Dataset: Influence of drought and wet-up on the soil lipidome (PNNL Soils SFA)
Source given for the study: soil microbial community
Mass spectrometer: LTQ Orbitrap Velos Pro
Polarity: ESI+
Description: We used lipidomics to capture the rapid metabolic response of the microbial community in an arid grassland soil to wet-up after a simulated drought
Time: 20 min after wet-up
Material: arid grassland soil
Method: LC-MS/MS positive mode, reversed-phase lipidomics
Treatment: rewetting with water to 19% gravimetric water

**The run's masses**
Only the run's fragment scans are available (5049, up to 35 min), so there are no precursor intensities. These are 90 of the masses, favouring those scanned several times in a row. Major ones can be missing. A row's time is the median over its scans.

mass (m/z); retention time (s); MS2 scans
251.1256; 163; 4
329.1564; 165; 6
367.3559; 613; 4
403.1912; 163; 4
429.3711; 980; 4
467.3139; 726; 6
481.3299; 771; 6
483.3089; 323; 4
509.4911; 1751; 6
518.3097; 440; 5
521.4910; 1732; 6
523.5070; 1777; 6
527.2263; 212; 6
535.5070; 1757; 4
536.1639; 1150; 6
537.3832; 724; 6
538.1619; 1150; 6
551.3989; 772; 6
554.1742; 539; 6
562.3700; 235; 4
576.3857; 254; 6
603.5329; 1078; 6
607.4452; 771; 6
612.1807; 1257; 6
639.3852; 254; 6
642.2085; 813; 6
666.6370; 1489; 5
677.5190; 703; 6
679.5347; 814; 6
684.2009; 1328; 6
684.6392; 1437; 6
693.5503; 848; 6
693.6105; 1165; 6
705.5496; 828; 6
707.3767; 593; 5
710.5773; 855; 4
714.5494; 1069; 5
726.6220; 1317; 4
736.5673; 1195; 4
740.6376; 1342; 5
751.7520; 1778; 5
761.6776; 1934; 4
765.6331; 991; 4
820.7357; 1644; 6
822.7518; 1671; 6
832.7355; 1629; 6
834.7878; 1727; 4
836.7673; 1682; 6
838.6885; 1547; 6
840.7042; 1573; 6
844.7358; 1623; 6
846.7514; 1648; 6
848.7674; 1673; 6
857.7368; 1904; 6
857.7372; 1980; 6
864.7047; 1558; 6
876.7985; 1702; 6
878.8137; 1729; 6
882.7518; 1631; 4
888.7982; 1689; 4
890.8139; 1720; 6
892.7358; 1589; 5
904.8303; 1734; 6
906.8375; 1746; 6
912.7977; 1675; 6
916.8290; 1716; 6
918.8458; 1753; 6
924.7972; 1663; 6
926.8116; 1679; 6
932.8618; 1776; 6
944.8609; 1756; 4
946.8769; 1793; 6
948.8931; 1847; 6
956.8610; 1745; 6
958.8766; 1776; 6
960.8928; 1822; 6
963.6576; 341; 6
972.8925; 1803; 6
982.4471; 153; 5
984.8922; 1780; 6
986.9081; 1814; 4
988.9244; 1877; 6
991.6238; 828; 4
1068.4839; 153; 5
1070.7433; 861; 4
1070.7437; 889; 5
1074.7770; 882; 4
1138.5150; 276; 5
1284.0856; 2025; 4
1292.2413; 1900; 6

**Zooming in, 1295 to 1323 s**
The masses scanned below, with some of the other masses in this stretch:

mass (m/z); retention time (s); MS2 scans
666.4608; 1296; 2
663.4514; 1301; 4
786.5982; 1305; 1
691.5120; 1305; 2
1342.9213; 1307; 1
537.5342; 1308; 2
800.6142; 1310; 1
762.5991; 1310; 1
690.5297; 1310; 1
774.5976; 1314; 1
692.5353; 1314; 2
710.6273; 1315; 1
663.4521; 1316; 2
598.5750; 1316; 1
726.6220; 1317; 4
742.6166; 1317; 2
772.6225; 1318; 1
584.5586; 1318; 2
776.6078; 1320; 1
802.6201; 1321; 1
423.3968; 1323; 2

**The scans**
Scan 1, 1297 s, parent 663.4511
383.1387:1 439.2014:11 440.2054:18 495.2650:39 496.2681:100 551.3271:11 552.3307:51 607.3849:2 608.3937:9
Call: Likely Tris(2,4-di-tert-butylphenyl)phosphate, CC(C)(C)c1ccc(OP(=O)(Oc2ccc(C(C)(C)C)cc2C(C)(C)C)Oc2ccc(C(C)(C)C)cc2C(C)(C)C)c(C(C)(C)C)c1 (C42H63O4P, [M+H]+). Some main peaks are unassigned, so the spectrum may be mixed.

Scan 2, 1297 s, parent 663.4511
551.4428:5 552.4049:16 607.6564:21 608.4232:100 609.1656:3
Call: Composition C42H64O4P+; not identified further. This scan alone may not settle the call.

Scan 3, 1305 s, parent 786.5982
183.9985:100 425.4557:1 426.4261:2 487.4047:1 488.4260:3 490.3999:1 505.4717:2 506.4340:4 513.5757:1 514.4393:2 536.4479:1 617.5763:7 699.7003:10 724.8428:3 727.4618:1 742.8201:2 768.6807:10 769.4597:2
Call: Best ion formula, uncertain: C44H85NO8P+.

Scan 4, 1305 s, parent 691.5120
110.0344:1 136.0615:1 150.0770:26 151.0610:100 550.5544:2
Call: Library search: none. Formula: undetermined. Low-mass fragments fit 151.0610 C6H7N4O+, 150.0770 C6H8N5+.

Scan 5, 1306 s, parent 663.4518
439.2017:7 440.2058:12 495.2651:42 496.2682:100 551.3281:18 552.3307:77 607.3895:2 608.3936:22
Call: Composition C42H64O4P+; not identified further. Some main peaks are unassigned, so the spectrum may be mixed.

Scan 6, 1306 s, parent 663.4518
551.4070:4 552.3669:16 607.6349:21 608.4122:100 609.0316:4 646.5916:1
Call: Likely Tris(2,4-di-tert-butylphenyl)phosphate, CC(C)(C)c1ccc(OP(=O)(Oc2ccc(C(C)(C)C)cc2C(C)(C)C)Oc2ccc(C(C)(C)C)cc2C(C)(C)C)c(C(C)(C)C)c1 (C42H63O4P, [M+H]+). Likely class: Organic phosphoric acids and derivatives. This scan alone may not settle the call.
Chance of each structure for C42H63O4P [M+H]+: 0.78 Tris(2,4-di-tert-butylphenyl)phosphate, CC(C)(C)c1ccc(OP(=O)(Oc2ccc(C(C)(C)C)cc2C(C)(C)C)Oc2ccc(C(C)(C)C)cc2C(C)(C)C)c(C(C)(C)C)c1; 0.22 other

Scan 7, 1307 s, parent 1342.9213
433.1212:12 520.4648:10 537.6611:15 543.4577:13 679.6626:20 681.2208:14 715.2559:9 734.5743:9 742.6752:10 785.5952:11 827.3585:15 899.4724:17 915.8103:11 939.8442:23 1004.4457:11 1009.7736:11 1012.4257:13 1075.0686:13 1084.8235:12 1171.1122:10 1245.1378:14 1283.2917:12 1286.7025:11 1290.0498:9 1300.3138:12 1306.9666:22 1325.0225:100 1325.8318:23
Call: Composition C84H130NO8P2+; not identified further. This ion alone may not settle the call. Some main peaks are unassigned, so the spectrum may be mixed.

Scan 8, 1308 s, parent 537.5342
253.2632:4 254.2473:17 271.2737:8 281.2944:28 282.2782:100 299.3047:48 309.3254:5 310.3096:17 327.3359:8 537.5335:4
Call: [M+H]+ of C34H68N2O2; a weak lead is N-[2-(hexadecanoylamino)ethyl]hexadecanamide, CCCCCCCCCCCCCCCC(=O)NCCNC(=O)CCCCCCCCCCCCCCC or something close to it.
Peaks: 253.2632 C16H33N2+; 254.2473 C16H32NO+; 271.2737 C16H35N2O+; 281.2944 C18H37N2+; 282.2782 C18H36NO+; 299.3047 C18H39N2O+; 309.3254 C20H41N2+; 310.3096 C20H40NO+; 327.3359 C20H43N2O+; 537.5335 precursor

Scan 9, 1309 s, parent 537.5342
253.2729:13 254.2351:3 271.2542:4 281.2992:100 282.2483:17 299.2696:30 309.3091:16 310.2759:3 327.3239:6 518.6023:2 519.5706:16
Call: Composition C34H69N2O2+; not identified further. This scan alone may not settle the call. Some main peaks are unassigned, so the spectrum may be mixed.

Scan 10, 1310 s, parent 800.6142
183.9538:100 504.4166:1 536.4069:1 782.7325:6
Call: Best ion formula, uncertain: C45H87NO8P+. This scan alone may not settle the call.

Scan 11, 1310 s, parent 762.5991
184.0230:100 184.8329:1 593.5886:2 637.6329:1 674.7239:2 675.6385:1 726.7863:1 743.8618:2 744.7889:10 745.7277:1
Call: Best ion formula, uncertain: C42H85NO8P+. This scan alone may not settle the call.
Peaks: 184.0230 C7H6NO5+

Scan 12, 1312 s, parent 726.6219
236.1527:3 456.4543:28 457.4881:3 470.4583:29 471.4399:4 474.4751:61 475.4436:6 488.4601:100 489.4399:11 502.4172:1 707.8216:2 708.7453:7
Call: Composition C43H84NO7+; not identified further. This scan alone may not settle the call.

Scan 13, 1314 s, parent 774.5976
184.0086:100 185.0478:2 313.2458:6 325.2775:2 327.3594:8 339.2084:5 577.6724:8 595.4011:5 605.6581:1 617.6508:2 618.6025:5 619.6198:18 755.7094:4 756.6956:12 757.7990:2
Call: Best ion formula, uncertain: C43H85NO8P+.

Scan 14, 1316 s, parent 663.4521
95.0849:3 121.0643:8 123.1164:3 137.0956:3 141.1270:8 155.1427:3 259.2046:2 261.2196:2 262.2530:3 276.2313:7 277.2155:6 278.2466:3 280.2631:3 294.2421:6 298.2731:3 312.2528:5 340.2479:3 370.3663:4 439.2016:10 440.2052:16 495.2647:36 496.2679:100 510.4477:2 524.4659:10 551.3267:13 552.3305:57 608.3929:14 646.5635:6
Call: Composition C42H64O4P+; not identified further. Some main peaks are unassigned, so the spectrum may be mixed.

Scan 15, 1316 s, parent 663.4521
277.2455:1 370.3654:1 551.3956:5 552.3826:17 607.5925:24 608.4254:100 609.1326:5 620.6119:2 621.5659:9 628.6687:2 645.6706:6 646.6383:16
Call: Composition C42H64O4P+; not identified further. This scan alone may not settle the call.

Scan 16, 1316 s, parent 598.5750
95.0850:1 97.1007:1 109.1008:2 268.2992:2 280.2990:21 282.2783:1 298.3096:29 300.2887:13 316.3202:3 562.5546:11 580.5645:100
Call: Tentatively the lipid Cer 37:0;O3 (C37H75NO4, [M+H]+).
Peaks: 280.2990 C19H38N+; 298.3096 C19H40NO+; 300.2887 C18H38NO2+; 562.5546 C37H72NO2+ loss of 2 H2O; 580.5645 C37H74NO3+ loss of H2O

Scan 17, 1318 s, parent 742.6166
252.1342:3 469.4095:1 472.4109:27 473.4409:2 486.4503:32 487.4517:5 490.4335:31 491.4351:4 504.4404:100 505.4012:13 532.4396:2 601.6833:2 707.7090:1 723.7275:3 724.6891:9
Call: Composition C43H84NO8+; not identified further. This scan alone may not settle the call.

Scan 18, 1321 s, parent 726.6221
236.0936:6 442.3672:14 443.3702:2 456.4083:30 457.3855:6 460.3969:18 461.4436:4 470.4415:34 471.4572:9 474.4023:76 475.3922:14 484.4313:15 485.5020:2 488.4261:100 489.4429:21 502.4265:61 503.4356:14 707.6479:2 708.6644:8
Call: Composition C43H84NO7+; not identified further. This scan alone may not settle the call.

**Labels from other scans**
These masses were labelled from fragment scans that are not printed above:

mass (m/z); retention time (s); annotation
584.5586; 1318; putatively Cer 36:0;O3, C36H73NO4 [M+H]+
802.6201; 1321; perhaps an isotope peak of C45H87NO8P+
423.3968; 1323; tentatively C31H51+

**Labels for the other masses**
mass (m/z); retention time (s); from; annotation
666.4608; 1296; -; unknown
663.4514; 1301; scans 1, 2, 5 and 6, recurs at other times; likely Tris(2,4-di-tert-butylphenyl)phosphate, C42H63O4P [M+H]+ (the spectrum may be mixed), usually a lab contaminant (perhaps background, or a peak's tail)
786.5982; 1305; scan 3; tentatively C44H85NO8P+
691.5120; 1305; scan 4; unknown
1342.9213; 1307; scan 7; probably C84H130NO8P2+ (the spectrum may be mixed)
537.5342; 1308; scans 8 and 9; tentatively N-[2-(hexadecanoylamino)ethyl]hexadecanamide or an isomer, C34H68N2O2 [M+H]+, usually a lab contaminant
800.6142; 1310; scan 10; tentatively C45H87NO8P+
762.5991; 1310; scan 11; tentatively C42H85NO8P+
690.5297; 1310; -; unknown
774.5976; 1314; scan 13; tentatively C43H85NO8P+
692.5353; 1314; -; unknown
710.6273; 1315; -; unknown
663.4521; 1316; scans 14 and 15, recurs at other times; probably C42H64O4P+ (the spectrum may be mixed) (perhaps background, or a peak's tail)
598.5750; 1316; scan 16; tentatively Cer 37:0;O3, C37H75NO4 [M+H]+
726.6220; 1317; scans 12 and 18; probably C43H84NO7+
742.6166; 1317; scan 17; probably C43H84NO8+
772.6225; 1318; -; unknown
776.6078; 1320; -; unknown